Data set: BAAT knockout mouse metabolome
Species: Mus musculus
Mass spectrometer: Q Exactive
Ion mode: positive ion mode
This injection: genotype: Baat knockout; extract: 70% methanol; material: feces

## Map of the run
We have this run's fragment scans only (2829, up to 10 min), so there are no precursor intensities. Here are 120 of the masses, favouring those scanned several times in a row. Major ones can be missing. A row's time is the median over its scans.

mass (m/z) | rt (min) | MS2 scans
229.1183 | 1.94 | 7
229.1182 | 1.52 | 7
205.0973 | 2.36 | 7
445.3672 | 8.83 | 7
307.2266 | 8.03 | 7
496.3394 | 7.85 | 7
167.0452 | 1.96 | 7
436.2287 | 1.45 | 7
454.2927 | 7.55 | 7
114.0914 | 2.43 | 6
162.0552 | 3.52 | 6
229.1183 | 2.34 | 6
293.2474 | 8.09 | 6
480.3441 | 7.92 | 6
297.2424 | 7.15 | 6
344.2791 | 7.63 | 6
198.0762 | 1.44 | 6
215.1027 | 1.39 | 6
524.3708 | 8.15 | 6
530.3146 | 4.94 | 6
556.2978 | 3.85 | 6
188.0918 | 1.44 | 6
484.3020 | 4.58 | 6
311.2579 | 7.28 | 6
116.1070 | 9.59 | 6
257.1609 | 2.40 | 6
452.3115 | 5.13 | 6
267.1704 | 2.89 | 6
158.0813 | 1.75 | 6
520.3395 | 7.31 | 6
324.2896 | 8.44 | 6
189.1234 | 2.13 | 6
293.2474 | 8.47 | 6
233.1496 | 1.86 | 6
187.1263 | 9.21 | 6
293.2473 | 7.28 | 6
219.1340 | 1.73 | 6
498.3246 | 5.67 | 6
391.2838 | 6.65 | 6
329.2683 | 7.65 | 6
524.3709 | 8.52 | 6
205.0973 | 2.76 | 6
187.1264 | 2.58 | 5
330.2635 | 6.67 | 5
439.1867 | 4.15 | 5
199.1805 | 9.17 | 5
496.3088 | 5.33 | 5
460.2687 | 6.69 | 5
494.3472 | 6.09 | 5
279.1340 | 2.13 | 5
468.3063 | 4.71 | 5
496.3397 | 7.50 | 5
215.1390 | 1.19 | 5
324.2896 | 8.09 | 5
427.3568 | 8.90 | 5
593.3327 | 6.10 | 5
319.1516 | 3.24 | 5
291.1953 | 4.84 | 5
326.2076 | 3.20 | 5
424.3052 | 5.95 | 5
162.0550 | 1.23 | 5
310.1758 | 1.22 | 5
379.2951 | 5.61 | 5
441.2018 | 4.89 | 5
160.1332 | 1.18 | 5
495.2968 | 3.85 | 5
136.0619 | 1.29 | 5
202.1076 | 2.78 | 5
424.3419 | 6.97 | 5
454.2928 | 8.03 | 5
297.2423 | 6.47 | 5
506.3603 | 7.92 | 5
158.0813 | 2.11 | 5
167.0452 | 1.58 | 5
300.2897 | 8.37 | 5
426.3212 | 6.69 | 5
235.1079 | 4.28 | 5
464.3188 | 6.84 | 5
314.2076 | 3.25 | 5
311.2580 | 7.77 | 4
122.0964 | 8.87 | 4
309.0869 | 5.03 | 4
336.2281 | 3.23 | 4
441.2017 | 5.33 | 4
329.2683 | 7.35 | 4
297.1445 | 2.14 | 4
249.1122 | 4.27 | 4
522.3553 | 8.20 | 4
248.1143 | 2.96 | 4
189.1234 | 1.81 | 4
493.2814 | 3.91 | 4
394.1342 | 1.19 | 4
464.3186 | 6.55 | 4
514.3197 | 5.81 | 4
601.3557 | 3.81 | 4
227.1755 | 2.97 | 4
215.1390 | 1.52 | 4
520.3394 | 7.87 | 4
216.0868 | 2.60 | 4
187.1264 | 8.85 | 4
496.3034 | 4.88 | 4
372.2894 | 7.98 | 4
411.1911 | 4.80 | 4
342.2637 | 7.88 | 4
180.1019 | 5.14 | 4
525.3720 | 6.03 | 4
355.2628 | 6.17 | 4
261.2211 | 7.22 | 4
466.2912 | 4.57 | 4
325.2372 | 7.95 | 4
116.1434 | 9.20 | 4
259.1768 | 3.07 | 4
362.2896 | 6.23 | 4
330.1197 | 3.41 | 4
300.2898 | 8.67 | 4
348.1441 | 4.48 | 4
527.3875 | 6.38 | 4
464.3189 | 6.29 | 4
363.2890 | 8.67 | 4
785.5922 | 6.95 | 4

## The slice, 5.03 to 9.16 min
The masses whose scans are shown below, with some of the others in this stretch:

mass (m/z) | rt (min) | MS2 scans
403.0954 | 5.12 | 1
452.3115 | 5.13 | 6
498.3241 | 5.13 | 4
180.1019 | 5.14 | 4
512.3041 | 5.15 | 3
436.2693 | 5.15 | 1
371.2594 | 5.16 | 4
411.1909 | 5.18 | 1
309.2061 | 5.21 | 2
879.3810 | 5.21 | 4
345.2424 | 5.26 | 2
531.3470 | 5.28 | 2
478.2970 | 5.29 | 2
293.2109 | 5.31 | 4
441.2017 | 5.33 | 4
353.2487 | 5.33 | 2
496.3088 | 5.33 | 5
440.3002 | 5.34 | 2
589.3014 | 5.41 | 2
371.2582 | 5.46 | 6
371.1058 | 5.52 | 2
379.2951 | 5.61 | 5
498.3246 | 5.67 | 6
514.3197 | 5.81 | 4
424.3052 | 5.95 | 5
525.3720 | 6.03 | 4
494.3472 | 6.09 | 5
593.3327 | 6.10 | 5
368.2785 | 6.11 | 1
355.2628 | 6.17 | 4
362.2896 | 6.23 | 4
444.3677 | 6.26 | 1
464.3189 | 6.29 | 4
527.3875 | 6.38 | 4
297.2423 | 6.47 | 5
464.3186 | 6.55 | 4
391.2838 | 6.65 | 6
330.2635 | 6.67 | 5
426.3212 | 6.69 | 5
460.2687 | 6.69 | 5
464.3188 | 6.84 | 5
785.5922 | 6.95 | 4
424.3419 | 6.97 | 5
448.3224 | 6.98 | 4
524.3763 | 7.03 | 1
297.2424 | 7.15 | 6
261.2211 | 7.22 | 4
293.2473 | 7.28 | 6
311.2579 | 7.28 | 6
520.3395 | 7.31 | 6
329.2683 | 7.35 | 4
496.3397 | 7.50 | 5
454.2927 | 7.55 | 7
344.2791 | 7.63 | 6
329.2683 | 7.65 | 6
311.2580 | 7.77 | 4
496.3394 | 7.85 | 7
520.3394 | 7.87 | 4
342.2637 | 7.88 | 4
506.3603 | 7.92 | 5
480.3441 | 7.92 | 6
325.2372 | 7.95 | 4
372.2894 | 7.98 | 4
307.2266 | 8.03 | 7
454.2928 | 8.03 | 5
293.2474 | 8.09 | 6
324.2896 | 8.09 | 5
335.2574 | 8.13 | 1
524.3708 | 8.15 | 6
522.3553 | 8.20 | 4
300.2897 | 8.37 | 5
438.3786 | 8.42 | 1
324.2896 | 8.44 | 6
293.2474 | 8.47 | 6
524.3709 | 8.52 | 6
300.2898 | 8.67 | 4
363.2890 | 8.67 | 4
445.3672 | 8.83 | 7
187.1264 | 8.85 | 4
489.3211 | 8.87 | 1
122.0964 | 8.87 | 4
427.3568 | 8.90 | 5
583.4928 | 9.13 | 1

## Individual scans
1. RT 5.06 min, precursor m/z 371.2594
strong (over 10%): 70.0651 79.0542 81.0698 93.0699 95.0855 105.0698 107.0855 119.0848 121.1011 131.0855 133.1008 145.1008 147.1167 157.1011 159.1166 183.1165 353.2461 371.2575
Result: Small ions: 159.1166 C12H15+, 157.1011 C12H13+, 147.1167 C11H15+, 145.1008 C11H13+, 133.1008 C10H13+, 131.0855 C10H11+, 121.1011 C9H13+, 107.0855 C8H11+, 105.0698 C8H9+, 95.0855 C7H11+, 93.0699 C7H9+, 81.0698 C6H9+, 79.0542 C6H7+, 70.0651 C4H8N+. Often a marker: 70.0651 (proline immonium); isomers are possible.

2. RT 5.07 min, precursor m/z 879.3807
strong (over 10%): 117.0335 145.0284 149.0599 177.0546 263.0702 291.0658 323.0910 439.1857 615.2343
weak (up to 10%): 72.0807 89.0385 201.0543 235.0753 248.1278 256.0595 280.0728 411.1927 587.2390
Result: C48H55N4O12+; most likely C48H54N4O12 as [M+H]+. No structure assigned. Estimated probability 0.88.
Assigned peaks: 72.0807 = C4H10N+; 89.0385 = C7H5+; 117.0335 = C8H5O+; 145.0284 = C9H5O2+; 149.0599 = C9H9O2+; 177.0546 = C10H9O3+; 201.0543 = C12H9O3+; 235.0753 = C16H11O2+; 248.1278 = C14H18NO3+; 256.0595 = C14H10NO4+; 263.0702 = C17H11O3+; 323.0910 = C19H15O5+; 411.1927 = C23H27N2O5+; 439.1857 = C24H27N2O6+; 587.2390 = C33H35N2O8+; 615.2343 = C34H35N2O9+

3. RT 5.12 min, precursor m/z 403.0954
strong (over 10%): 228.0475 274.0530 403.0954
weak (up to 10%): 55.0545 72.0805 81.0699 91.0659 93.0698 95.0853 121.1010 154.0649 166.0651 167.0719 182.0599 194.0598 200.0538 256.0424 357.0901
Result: Tentative composition C19H19N2O6S+. Estimated probability 0.72.
Assigned peaks: 182.0599 = C12H8NO+; 194.0598 = C13H8NO+; 228.0475 = C13H10NOS+ (C6H9NO5 lost); 256.0424 = C14H10NO2S+ (C5H9NO4 lost); 274.0530 = C14H12NO3S+ (C5H7NO3 lost); 403.0954 = C19H19N2O6S+ (precursor)

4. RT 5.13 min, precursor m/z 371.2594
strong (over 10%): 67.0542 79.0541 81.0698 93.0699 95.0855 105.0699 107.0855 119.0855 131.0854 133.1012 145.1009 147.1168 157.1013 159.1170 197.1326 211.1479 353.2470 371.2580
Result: Small ions: 159.1170 C12H15+, 157.1013 C12H13+, 147.1168 C11H15+, 145.1009 C11H13+, 133.1012 C10H13+, 131.0854 C10H11+, 119.0855 C9H11+, 107.0855 C8H11+, 105.0699 C8H9+, 95.0855 C7H11+, 93.0699 C7H9+, 81.0698 C6H9+, 79.0541 C6H7+, 67.0542 C5H7+.

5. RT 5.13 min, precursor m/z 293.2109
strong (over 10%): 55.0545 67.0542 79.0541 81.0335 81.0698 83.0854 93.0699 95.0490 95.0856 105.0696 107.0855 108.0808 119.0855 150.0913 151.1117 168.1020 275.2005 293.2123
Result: The ion is C18H29O3+. Estimated probability 1.00. Likely class: Fatty Acyls.
Assigned peaks: 55.0545 = C4H7+; 67.0542 = C5H7+; 79.0541 = C6H7+; 81.0335 = C5H5O+; 81.0698 = C6H9+; 83.0854 = C6H11+; 93.0699 = C7H9+; 95.0490 = C6H7O+ (C12H22O2 lost); 95.0856 = C7H11+ (C11H18O3 lost); 105.0696 = C8H9+ (C10H20O3 lost); 107.0855 = C8H11+ (C10H18O3 lost); 119.0855 = C9H11+ (C9H18O3 lost); 151.1117 = C10H15O+ (C8H14O2 lost); 275.2005 = C18H27O2+ (H2O lost); 293.2123 = C18H29O3+ (precursor)

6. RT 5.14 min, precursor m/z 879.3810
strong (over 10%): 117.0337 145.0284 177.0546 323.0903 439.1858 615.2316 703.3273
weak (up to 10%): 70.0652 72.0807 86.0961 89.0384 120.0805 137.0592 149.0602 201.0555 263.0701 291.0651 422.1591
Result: C48H55N4O12+; most likely C48H54N4O12 as [M+H]+. No structure assigned. Estimated probability 0.87.
Assigned peaks: 70.0652 = C4H8N+; 72.0807 = C4H10N+; 89.0384 = C7H5+; 117.0337 = C8H5O+; 120.0805 = C8H10N+; 137.0592 = C8H9O2+; 145.0284 = C9H5O2+; 149.0602 = C9H9O2+; 177.0546 = C10H9O3+; 201.0555 = C12H9O3+; 263.0701 = C17H11O3+; 291.0651 = C18H11O4+; 422.1591 = C24H24NO6+; 439.1858 = C24H27N2O6+

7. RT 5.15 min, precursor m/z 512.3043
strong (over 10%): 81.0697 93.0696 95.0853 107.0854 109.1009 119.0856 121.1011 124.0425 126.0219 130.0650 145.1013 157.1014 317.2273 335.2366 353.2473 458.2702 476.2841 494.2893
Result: C27H46NO6S+; most likely C27H45NO6S as [M+H]+. No structure assigned. Estimated probability 0.87. Likely class: Steroids and steroid derivatives.
Ranked candidates for C27H45NO6S [M+H]+: CC(CCC(=O)NCCS(C)(=O)=O)C1CCC2C3C(=O)CC4CC(O)CCC4(C)C3CC(O)C12C (in silico) 0.05; CC(CC(C)C1CCC2C3C(=O)CC4CC(O)CCC4(C)C3CCC12C)C(=O)NCCS(=O)(=O)O 0.05; CC(CCC(=O)NCCS(=O)(=O)O)C1CCC2C3C(=O)CC4(C)CC(O)CCC4(C)C3CCC12C 0.03; not listed 0.87
Assigned peaks: 81.0697 = C6H9+; 93.0696 = C7H9+; 95.0853 = C7H11+; 107.0854 = C8H11+; 109.1009 = C8H13+; 119.0856 = C9H11+; 121.1011 = C9H13+; 124.0425 = C3H10NO2S+; 126.0219 = C2H8NO3S+; 130.0650 = C9H8N+; 145.1013 = C11H13+; 157.1014 = C12H13+; 317.2273 = C24H29+; 335.2366 = C24H31O+; 353.2473 = C24H33O2+; 458.2702 = C24H42O6S+•; 476.2841 = C27H42NO4S+ (2 H2O lost)

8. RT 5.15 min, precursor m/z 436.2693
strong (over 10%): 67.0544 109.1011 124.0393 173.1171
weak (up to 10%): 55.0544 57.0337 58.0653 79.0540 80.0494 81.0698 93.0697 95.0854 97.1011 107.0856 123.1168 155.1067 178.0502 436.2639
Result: C24H38NO6+ fits the precursor's mass; [M+H]+ of C24H37NO6. Structure not assigned.
Assigned peaks: 55.0544 = C4H7+; 58.0653 = C3H8N+; 67.0544 = C5H7+; 81.0698 = C6H9+; 109.1011 = C8H13+; 124.0393 = C6H6NO2+; 173.1171 = C9H17O3+

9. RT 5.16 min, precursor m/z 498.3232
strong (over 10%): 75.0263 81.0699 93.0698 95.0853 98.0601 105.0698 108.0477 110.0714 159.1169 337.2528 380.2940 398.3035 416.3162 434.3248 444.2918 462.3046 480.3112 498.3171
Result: Tentatively CC(CCC(=O)NCCS(C)=O)C1CCC2C3C(O)CC4CC(O)CCC4(C)C3CC(O)C12C (C27H47NO5S, [M+H]+). Estimated probability 0.53. Likely class: Steroids and steroid derivatives.
Ranked candidates for C27H47NO5S [M+H]+: CC(CCC(=O)NCCS(C)=O)C1CCC2C3C(O)CC4CC(O)CCC4(C)C3CC(O)C12C 0.53; not listed 0.47
Assigned peaks: 75.0263 = C3H7S+; 81.0699 = C6H9+; 93.0698 = C7H9+; 95.0853 = C7H11+; 98.0601 = C5H8NO+; 105.0698 = C8H9+; 108.0477 = C3H10NOS+; 159.1169 = C12H15+; 337.2528 = C24H33O+; 380.2940 = C26H38NO+; 416.3162 = C26H42NO3+; 434.3248 = C26H44NO4+ (CH4OS lost); 444.2918 = C27H42NO2S+ (3 H2O lost); 462.3046 = C27H44NO3S+ (2 H2O lost)

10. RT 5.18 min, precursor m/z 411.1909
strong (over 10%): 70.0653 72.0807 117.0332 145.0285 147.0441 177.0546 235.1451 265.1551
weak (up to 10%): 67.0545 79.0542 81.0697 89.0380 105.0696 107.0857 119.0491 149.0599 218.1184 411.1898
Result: Likely COc1cc(C=CC(=O)NCCCCNC(=O)C=Cc2ccc(O)cc2)ccc1O (C23H26N2O5, [M+H]+). Estimated probability 0.73. Likely class: Cinnamic acids and derivatives.
Ranked candidates for C23H26N2O5 [M+H]+: COc1cc(C=CC(=O)NCCCCNC(=O)C=Cc2ccc(O)cc2)ccc1O 0.73; Coumaroyl feruloylputrescine, COc1cc(C=CC(=O)N(CCCCN)C(=O)C=Cc2ccc(O)cc2)ccc1O 0.04; not listed 0.23
Assigned peaks: 67.0545 = C5H7+; 70.0653 = C4H8N+; 72.0807 = C4H10N+; 79.0542 = C6H7+; 81.0697 = C6H9+; 89.0380 = C7H5+; 105.0696 = C8H9+; 107.0857 = C8H11+; 117.0332 = C8H5O+; 119.0491 = C8H7O+ (*C=Cc1ccc(O)cc1); 145.0285 = C9H5O2+; 147.0441 = C9H7O2+ coumaroyl acylium; 149.0599 = C9H9O2+; 177.0546 = C10H9O3+ feruloyl acylium; 218.1184 = C13H16NO2+ (*CCCCNC(=O)C=Cc1ccc(O)cc1); 265.1551 = C14H21N2O3+ (C9H6O2 lost); 411.1898 = C23H27N2O5+ (precursor)

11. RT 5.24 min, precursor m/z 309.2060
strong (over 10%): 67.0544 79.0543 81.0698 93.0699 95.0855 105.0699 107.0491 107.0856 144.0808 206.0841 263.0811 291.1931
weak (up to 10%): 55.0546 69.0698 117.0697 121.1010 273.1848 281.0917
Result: The ion is C18H29O4+. A better scan would help confirm this.

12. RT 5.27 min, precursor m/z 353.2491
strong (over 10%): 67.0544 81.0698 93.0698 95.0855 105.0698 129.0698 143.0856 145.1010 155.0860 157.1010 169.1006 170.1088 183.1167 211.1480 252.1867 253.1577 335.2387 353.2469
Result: Tentative composition C24H33O2+. Estimated probability 0.80.
Assigned peaks: 67.0544 = C5H7+; 81.0698 = C6H9+; 93.0698 = C7H9+; 95.0855 = C7H11+; 105.0698 = C8H9+; 129.0698 = C10H9+; 143.0856 = C11H11+; 145.1010 = C11H13+; 155.0860 = C12H11+ (C12H22O2 lost); 157.1010 = C12H13+ (C12H20O2 lost); 169.1006 = C13H13+ (C11H20O2 lost); 170.1088 = C13H14+•; 183.1167 = C14H15+ (C10H18O2 lost); 211.1480 = C16H19+ (C8H14O2 lost); 252.1867 = C19H24+•; 253.1577 = C18H21O+ (C6H12O lost); 353.2469 = C24H33O2+ (precursor)

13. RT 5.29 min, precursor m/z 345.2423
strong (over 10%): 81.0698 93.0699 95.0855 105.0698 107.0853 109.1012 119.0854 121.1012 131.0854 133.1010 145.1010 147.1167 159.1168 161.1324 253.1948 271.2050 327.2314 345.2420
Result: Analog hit: Deoxycholic acid | CC(CCC(=O)O)C1CCC2C3CCC4CC(O)CCC4(C)C3CC(O)C12C | [M+H-H2O]+ | delta -30.0470 | -C2H6. (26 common, 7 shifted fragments) That gives C22H33O3+. The scaffold is a hypothesis.
Assigned peaks: 81.0698 = C6H9+; 93.0699 = C7H9+; 95.0855 = C7H11+; 105.0698 = C8H9+; 107.0853 = C8H11+; 109.1012 = C8H13+; 119.0854 = C9H11+; 121.1012 = C9H13+; 131.0854 = C10H11+; 133.1010 = C10H13+; 145.1010 = C11H13+; 147.1167 = C11H15+ (C11H18O3 lost); 159.1168 = C12H15+ (C10H18O3 lost); 161.1324 = C12H17+ (C10H16O3 lost); 327.2314 = C22H31O2+ (H2O lost); 345.2420 = C22H33O3+ (precursor)

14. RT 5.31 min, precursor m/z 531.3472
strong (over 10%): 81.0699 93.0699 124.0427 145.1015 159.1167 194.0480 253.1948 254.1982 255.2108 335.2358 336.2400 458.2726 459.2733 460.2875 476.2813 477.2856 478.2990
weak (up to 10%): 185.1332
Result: [M+NH4]+ of C27H47NO6S; a weak lead is CC(CCC(=O)NCCS(C)(=O)=O)C1CCC2C3C(O)CC4CC(O)CCC4(C)C3CC(O)C12C or something close to it. Estimated probability 0.51. Likely class: Steroids and steroid derivatives. A better scan would help confirm this.
Ranked candidates for C27H47NO6S [M+NH4]+: CC(CCC(=O)NCCS(C)(=O)=O)C1CCC2C3C(O)CC4CC(O)CCC4(C)C3CC(O)C12C 0.36; not listed 0.64
Assigned peaks: 81.0699 = C6H9+; 93.0699 = C7H9+; 124.0427 = C3H10NO2S+; 145.1015 = C11H13+; 159.1167 = C12H15+; 185.1332 = C14H17+; 194.0480 = C6H12NO4S+; 253.1948 = C19H25+; 255.2108 = C19H27+; 336.2400 = C19H32N2O3+•; 460.2875 = C27H42NO3S+; 478.2990 = C27H44NO4S+ (2 H2O + NH3 lost)

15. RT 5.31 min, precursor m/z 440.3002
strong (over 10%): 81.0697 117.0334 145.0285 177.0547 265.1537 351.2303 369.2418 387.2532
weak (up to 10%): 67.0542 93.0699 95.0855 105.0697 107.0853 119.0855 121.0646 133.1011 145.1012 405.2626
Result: C24H42NO6+; most likely C24H38O6 as [M+NH4]+. No structure assigned. Estimated probability 0.88. Likely class: Steroids and steroid derivatives. A better scan would help confirm this.
Ranked candidates for C24H38O6 [M+NH4]+: CC(CCC(=O)O)C1CCC2C3C(O)CC4CC(O)CCC4(C)C3C(=O)C(O)C12C 0.08; CC(CCC(=O)O)C1CCC2C3C(O)CC4CC(O)CCC4(C)C3CC(=O)OC12C 0.06; CC(CCC(=O)O)C1CCC2C3C(O)C(=O)C4CC(O)CCC4(C)C3CC(O)C12C 0.03; CC(CC(O)C(=O)O)C1CCC2C3C(O)CC4CC(=O)CCC4(C)C3CC(O)C12C (in silico) 0.03; CC(CCC(=O)O)C1CCC2C3C(O)CC4CC(O)CCC4(C)C3(O)CC(=O)C12C 0.03; not listed 0.77
Assigned peaks: 67.0542 = C5H7+; 81.0697 = C6H9+; 93.0699 = C7H9+; 95.0855 = C7H11+; 105.0697 = C8H9+; 107.0853 = C8H11+; 117.0334 = C8H5O+; 119.0855 = C9H11+; 121.0646 = C8H9O+; 133.1011 = C10H13+; 145.0285 = C9H5O2+; 145.1012 = C11H13+; 177.0547 = C10H9O3+; 369.2418 = C24H33O3+; 387.2532 = C24H35O4+ (2 H2O + NH3 lost); 405.2626 = C24H37O5+ (H2O + NH3 lost)

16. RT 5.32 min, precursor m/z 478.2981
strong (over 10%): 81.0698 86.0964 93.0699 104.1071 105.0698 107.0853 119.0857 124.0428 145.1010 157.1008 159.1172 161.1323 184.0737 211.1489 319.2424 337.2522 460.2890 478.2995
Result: Tentative composition C27H44NO4S+. A better scan would help confirm this. Estimated probability 0.83.
Assigned peaks: 81.0698 = C6H9+; 86.0964 = C5H12N+; 93.0699 = C7H9+; 104.1071 = C5H14NO+; 105.0698 = C8H9+; 107.0853 = C8H11+; 119.0857 = C9H11+; 124.0428 = C3H10NO2S+; 145.1010 = C11H13+; 157.1008 = C12H13+; 159.1172 = C12H15+; 161.1323 = C12H17+; 211.1489 = C16H19+; 319.2424 = C24H31+; 337.2522 = C24H33O+; 460.2890 = C27H42NO3S+ (H2O lost); 478.2995 = C27H44NO4S+ (precursor)

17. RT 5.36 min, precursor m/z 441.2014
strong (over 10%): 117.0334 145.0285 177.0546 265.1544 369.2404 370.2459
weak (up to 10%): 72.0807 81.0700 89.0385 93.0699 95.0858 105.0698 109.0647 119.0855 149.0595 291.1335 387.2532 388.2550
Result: Likely Diferuloyl putrescine, COc1cc(C=CC(=O)NCCCCNC(=O)C=Cc2ccc(O)c(OC)c2)ccc1O (C24H28N2O6, [M+H]+). Estimated probability 0.83. Likely class: Cinnamic acids and derivatives.
Ranked candidates for C24H28N2O6 [M+H]+: Diferuloyl putrescine, COc1cc(C=CC(=O)NCCCCNC(=O)C=Cc2ccc(O)c(OC)c2)ccc1O 0.83; not listed 0.17
Assigned peaks: 89.0385 = C7H5+; 117.0334 = C8H5O+; 145.0285 = C9H5O2+; 149.0595 = C9H9O2+ (*C=Cc1ccc(O)c(OC)c1); 177.0546 = C10H9O3+ feruloyl acylium; 265.1544 = C14H21N2O3+ (*NCCCCNC(=O)C=Cc1ccc(O)c(OC)c1)

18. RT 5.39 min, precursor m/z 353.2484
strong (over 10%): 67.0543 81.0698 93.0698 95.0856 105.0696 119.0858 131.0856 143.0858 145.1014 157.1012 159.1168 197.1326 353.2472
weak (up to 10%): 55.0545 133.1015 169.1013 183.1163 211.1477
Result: Tentative composition C24H33O2+. Estimated probability 0.81. Likely class: Steroids and steroid derivatives.
Assigned peaks: 55.0545 = C4H7+; 67.0543 = C5H7+; 81.0698 = C6H9+; 93.0698 = C7H9+; 95.0856 = C7H11+; 105.0696 = C8H9+; 119.0858 = C9H11+; 131.0856 = C10H11+; 133.1015 = C10H13+; 143.0858 = C11H11+; 145.1014 = C11H13+; 157.1012 = C12H13+ (C12H20O2 lost); 159.1168 = C12H15+ (C12H18O2 lost); 169.1013 = C13H13+ (C11H20O2 lost); 183.1163 = C14H15+ (C10H18O2 lost); 197.1326 = C15H17+ (C9H16O2 lost); 211.1477 = C16H19+ (C8H14O2 lost); 353.2472 = C24H33O2+ (precursor)

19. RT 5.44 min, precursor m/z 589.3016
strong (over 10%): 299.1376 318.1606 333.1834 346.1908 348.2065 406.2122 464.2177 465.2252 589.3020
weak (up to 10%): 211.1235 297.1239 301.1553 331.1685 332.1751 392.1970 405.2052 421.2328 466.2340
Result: C33H41N4O6+; most likely C33H40N4O6 as [M+H]+. No structure assigned. Estimated probability 0.85. Likely class: Tetrapyrroles and derivatives.
Ranked candidates for C33H40N4O6 [M+H]+: CC=C1C(=CC2=NC(=Cc3[nH]c(CC4NC(=O)C(CC)=C4C)c(C)c3CCC(=O)O)C(CCC(=O)O)=C2C)NC(=O)C1C (in silico) 0.10; not listed 0.90
Assigned peaks: 211.1235 = C14H15N2+; 297.1239 = C17H17N2O3+; 301.1553 = C17H21N2O3+; 318.1606 = C20H20N3O+; 331.1685 = C23H23O2+; 332.1751 = C21H22N3O+; 333.1834 = C21H23N3O+•; 346.1908 = C22H24N3O+; 348.2065 = C22H26N3O+; 392.1970 = C23H26N3O3+ (C10H15NO3 lost); 405.2052 = C26H29O4+ (C7H12N4O2 lost); 406.2122 = C24H28N3O3+ (C9H13NO3 lost); 421.2328 = C22H33N2O6+ (C11H8N2 lost); 464.2177 = C26H30N3O5+ (C7H11NO lost); 465.2252 = C26H31N3O5+•; 466.2340 = C26H32N3O5+ (C7H9NO lost); 589.3020 = C33H41N4O6+ (precursor)

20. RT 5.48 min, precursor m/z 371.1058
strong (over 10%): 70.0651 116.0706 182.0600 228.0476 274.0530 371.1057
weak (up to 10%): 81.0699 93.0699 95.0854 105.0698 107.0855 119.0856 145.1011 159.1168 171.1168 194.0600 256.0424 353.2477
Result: Tentative composition C19H19N2O4S+. Estimated probability 0.75. Likely class: Carboxylic acids and derivatives.
Assigned peaks: 70.0651 = C4H8N+; 81.0699 = C6H9+; 93.0699 = C7H9+; 95.0854 = C7H11+; 105.0698 = C8H9+; 107.0855 = C8H11+; 116.0706 = C5H10NO2+; 119.0856 = C9H11+; 145.1011 = C11H13+; 159.1168 = C12H15+; 182.0600 = C12H8NO+ (C7H11NO3S lost); 194.0600 = C13H8NO+ (C6H11NO3S lost); 228.0476 = C13H10NOS+ (C6H9NO3 lost); 256.0424 = C14H10NO2S+ (C5H9NO2 lost); 274.0530 = C14H12NO3S+ (C5H7NO lost); 371.1057 = C19H19N2O4S+ (precursor)

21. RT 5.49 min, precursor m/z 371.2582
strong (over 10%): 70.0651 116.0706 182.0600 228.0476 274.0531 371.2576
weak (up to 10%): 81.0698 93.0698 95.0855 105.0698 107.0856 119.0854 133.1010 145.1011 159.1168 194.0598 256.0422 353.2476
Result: Small ions: 159.1168 C12H15+, 145.1011 C11H13+, 119.0854 C9H11+, 116.0706 C5H10NO2+, 107.0856 C8H11+, 105.0698 C8H9+, 95.0855 C7H11+, 93.0698 C7H9+, 81.0698 C6H9+, 70.0651 C4H8N+. Often a marker: 70.0651 (proline immonium); isomers are possible.

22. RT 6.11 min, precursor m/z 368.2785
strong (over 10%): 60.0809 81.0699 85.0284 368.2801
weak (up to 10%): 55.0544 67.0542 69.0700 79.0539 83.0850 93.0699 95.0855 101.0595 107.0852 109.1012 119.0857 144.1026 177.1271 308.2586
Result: The ion is C21H38NO4+. Estimated probability 1.00. Likely class: Fatty Acyls.
Assigned peaks: 55.0544 = C4H7+; 60.0809 = C3H10N+; 67.0542 = C5H7+; 69.0700 = C5H9+; 81.0699 = C6H9+; 85.0284 = C4H5O2+; 93.0699 = C7H9+; 95.0855 = C7H11+; 101.0595 = C5H9O2+; 308.2586 = C19H34NO2+ (C2H4O2 lost); 368.2801 = C21H38NO4+ (precursor)

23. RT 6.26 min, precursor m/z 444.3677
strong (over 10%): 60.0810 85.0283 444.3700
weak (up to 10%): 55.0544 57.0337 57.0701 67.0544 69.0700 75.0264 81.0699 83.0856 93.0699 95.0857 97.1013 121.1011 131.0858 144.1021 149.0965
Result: CAR 18:0;O, C25H49NO5, [M+H]+; acylcarnitine by its class-specific fragments. The places of the oxygens and of any double bond are not determined.
Assigned peaks: 60.0810 = C3H10N+; 81.0699 = C6H9+; 85.0283 = C4H5O2+; 444.3700 = C25H50NO5+ (precursor)

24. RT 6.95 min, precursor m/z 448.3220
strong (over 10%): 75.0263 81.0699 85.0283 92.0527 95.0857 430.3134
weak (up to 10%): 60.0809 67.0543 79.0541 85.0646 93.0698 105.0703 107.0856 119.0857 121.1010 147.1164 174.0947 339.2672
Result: Tentative composition C27H46NO2S+. Estimated probability 0.55.
Assigned peaks: 60.0809 = C3H10N+; 67.0543 = C5H7+; 75.0263 = C3H7S+; 79.0541 = C6H7+; 81.0699 = C6H9+; 85.0283 = C4H5O2+; 85.0646 = C5H9O+; 92.0527 = C3H10NS+; 93.0698 = C7H9+; 95.0857 = C7H11+; 105.0703 = C8H9+; 107.0856 = C8H11+; 119.0857 = C9H11+; 121.1010 = C9H13+; 147.1164 = C11H15+; 174.0947 = C8H16NOS+; 339.2672 = C24H35O+; 430.3134 = C27H44NOS+ (H2O lost)

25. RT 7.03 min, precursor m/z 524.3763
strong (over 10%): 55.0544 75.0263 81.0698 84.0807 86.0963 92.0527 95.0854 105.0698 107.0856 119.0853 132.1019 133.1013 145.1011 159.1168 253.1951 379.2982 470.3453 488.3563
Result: C30H54NO4S+; most likely C30H53NO4S as [M+H]+. No structure assigned. Estimated probability 0.97. Likely class: Steroids and steroid derivatives.
Ranked candidates for C30H53NO4S [M+H]+: CSCCNC(=O)C(C)CCCC(C)C1CCC2C3C(O)CC4CC(O)CCC4(C)C3CC(O)C12C (in silico) 0.22; not listed 0.78
Assigned peaks: 55.0544 = C4H7+; 75.0263 = C3H7S+; 81.0698 = C6H9+; 84.0807 = C5H10N+; 86.0963 = C5H12N+; 92.0527 = C3H10NS+; 95.0854 = C7H11+; 105.0698 = C8H9+; 107.0856 = C8H11+; 119.0853 = C9H11+; 132.1019 = C6H14NO2+; 133.1013 = C10H13+; 145.1011 = C11H13+; 159.1168 = C12H15+; 253.1951 = C19H25+; 379.2982 = C27H39O+; 470.3453 = C30H48NOS+ (3 H2O lost); 488.3563 = C30H50NO2S+ (2 H2O lost)

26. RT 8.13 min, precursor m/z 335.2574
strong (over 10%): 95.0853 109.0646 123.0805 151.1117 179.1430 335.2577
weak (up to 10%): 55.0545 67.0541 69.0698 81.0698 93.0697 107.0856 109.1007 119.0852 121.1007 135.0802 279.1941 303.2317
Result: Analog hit: FA 18:2;O methyl ester | [M+H-H2O]+ | delta +42.0106 | +C2H2O. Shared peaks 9, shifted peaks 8. That gives C21H35O3+. The link is tentative.
Assigned peaks: 55.0545 = C4H7+; 67.0541 = C5H7+; 69.0698 = C5H9+; 81.0698 = C6H9+; 93.0697 = C7H9+; 95.0853 = C7H11+; 107.0856 = C8H11+; 109.0646 = C7H9O+; 109.1007 = C8H13+; 119.0852 = C9H11+; 121.1007 = C9H13+; 123.0805 = C8H11O+; 135.0802 = C9H11O+; 151.1117 = C10H15O+ (C11H20O2 lost); 179.1430 = C12H19O+ (C9H16O2 lost); 303.2317 = C20H31O2+ (CH4O lost); 335.2577 = C21H35O3+ (precursor)

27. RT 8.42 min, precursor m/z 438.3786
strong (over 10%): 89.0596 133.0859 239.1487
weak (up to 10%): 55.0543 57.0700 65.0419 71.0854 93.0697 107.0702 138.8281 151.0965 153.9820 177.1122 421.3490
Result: C23H52NO6+; most likely C23H48O6 as [M+NH4]+. No structure assigned. Estimated probability 0.94. Likely class: Organooxygen compounds.
Ranked candidates for C23H48O6 [M+NH4]+: 2-[2-[2-[2-(2-tridecoxyethoxy)ethoxy]ethoxy]ethoxy]ethanol, CCCCCCCCCCCCCOCCOCCOCCOCCOCCO 0.22; CCCCCCCCCCCC(C)OCCOCCOCCOCCOCCO (in silico) 0.05; not listed 0.73
Assigned peaks: 57.0700 = C4H9+; 93.0697 = C7H9+; 151.0965 = C6H15O4+; 239.1487 = C10H23O6+ (C13H29N lost)

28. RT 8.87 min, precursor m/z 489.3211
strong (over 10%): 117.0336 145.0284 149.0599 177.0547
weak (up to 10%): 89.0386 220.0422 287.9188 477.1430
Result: Tentative composition C29H45O6+. Estimated probability 0.72. Likely class: Cinnamic acids and derivatives.
Assigned peaks: 89.0386 = C7H5+; 117.0336 = C8H5O+; 145.0284 = C9H5O2+; 149.0599 = C9H9O2+; 177.0547 = C10H9O3+

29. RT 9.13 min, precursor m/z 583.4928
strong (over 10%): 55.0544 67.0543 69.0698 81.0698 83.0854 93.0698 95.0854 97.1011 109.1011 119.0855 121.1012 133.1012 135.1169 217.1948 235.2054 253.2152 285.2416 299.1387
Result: C35H67O6+ fits the precursor's mass; [M+H]+ of C35H66O6. Structure not assigned.
Assigned peaks: 55.0544 = C4H7+; 67.0543 = C5H7+; 69.0698 = C5H9+; 81.0698 = C6H9+; 83.0854 = C6H11+; 93.0698 = C7H9+; 95.0854 = C7H11+; 97.1011 = C7H13+; 109.1011 = C8H13+; 119.0855 = C9H11+; 121.1012 = C9H13+; 133.1012 = C10H13+; 135.1169 = C10H15+; 217.1948 = C16H25+; 235.2054 = C16H27O+; 253.2152 = C16H29O2+; 285.2416 = C17H33O3+

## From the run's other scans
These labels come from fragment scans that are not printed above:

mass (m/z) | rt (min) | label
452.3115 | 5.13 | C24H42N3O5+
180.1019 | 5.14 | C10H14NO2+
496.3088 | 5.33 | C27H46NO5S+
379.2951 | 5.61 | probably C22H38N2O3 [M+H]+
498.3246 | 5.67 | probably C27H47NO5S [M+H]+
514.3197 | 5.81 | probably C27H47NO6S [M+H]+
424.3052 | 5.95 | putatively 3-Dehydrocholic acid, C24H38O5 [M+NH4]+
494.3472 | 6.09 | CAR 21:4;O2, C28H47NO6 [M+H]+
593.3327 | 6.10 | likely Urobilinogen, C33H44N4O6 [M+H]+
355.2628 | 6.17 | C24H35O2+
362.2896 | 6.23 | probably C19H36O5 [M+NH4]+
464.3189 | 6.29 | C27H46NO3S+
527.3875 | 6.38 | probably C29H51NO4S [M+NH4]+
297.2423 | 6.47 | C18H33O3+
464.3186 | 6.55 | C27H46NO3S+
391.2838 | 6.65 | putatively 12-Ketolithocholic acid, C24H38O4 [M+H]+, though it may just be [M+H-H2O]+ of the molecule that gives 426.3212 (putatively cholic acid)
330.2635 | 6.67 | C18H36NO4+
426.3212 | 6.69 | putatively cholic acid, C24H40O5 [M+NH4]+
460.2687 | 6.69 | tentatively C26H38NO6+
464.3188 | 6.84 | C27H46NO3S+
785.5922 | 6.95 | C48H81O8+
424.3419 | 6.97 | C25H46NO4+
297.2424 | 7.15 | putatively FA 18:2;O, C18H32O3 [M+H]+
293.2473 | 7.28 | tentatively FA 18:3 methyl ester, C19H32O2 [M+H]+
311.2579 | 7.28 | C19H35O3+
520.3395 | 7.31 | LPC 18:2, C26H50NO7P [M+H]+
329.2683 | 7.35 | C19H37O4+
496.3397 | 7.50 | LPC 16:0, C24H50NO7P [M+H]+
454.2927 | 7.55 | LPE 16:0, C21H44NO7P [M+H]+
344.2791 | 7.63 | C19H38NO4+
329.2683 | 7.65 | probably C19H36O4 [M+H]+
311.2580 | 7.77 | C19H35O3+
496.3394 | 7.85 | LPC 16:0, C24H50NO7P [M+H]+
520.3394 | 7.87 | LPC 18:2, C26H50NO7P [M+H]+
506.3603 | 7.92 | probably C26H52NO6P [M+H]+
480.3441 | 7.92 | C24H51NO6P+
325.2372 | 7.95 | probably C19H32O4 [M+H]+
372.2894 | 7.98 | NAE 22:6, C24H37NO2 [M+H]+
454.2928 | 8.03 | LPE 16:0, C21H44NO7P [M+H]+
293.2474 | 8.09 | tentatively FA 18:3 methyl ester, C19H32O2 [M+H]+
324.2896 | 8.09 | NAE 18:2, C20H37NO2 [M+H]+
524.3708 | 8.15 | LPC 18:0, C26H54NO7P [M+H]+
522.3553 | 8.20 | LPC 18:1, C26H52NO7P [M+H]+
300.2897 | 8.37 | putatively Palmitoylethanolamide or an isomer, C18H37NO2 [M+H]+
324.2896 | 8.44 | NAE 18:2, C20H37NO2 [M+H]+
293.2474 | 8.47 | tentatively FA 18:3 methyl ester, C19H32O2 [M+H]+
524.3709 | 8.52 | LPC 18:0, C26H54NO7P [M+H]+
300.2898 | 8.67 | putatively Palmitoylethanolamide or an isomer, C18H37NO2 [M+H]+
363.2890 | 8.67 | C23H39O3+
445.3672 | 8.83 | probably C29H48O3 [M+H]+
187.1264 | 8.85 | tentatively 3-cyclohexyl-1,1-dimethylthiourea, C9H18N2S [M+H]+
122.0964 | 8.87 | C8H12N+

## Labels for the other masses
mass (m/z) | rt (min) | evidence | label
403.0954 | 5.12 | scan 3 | tentatively C19H19N2O6S+
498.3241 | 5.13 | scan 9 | tentatively CC(CCC(=O)NCCS(C)=O)C1CCC2C3C(O)CC4CC(O)CCC4(C)C3CC(O)C12C, C27H47NO5S [M+H]+
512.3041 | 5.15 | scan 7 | probably C27H45NO6S [M+H]+
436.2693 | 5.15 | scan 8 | probably C24H37NO6 [M+H]+
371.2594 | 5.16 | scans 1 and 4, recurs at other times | no label (perhaps background, or a peak's tail)
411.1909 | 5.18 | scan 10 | likely COc1cc(C=CC(=O)NCCCCNC(=O)C=Cc2ccc(O)cc2)ccc1O, C23H26N2O5 [M+H]+
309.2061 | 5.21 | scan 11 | probably C18H29O4+
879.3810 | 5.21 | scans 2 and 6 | probably C48H54N4O12 [M+H]+
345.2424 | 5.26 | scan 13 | C22H33O3+
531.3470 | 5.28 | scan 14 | tentatively CC(CCC(=O)NCCS(C)(=O)=O)C1CCC2C3C(O)CC4CC(O)CCC4(C)C3CC(O)C12C or an isomer, C27H47NO6S [M+NH4]+
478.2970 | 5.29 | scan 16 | tentatively C27H44NO4S+
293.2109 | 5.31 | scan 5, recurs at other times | C18H29O3+ (perhaps background, or a peak's tail)
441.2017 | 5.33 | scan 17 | likely Diferuloyl putrescine, C24H28N2O6 [M+H]+
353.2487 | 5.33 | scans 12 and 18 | tentatively C24H33O2+
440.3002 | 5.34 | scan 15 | probably C24H38O6 [M+NH4]+
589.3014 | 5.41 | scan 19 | probably C33H40N4O6 [M+H]+
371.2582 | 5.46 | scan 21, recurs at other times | no label (perhaps background, or a peak's tail)
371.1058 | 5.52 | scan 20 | tentatively C19H19N2O4S+
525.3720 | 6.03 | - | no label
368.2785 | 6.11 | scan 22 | C21H38NO4+
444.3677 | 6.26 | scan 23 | CAR 18:0;O, C25H49NO5 [M+H]+
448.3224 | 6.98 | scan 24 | tentatively C27H46NO2S+
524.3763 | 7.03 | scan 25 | probably C30H53NO4S [M+H]+
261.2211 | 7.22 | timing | probably [M+H-2H2O]+ of the molecule that gives 297.2424 (putatively FA 18:2;O)
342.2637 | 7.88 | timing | probably [M+NH4]+ of the molecule that gives 325.2372 (C19H32O4)
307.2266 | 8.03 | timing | probably [M+H-H2O]+ of the molecule that gives 325.2372 (C19H32O4)
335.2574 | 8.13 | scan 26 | C21H35O3+
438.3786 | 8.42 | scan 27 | probably C23H48O6 [M+NH4]+
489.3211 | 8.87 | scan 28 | tentatively C29H45O6+
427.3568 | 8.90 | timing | probably [M+H-H2O]+ of the molecule that gives 445.3672 (C29H48O3)
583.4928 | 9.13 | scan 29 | probably C35H66O6 [M+H]+

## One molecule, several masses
- At 7.15 min, 2 masses probably come from one molecule, putatively FA 18:2;O (C18H32O3): 297.2424 [M+H]+ and 261.2211 [M+H-2H2O]+.
- At 7.95 min, 3 masses probably come from one molecule, C19H32O4: 325.2372 [M+H]+, 342.2637 [M+NH4]+ and 307.2266 [M+H-H2O]+.
- At 8.83 min, 2 masses probably come from one molecule, C29H48O3: 445.3672 [M+H]+ and 427.3568 [M+H-H2O]+.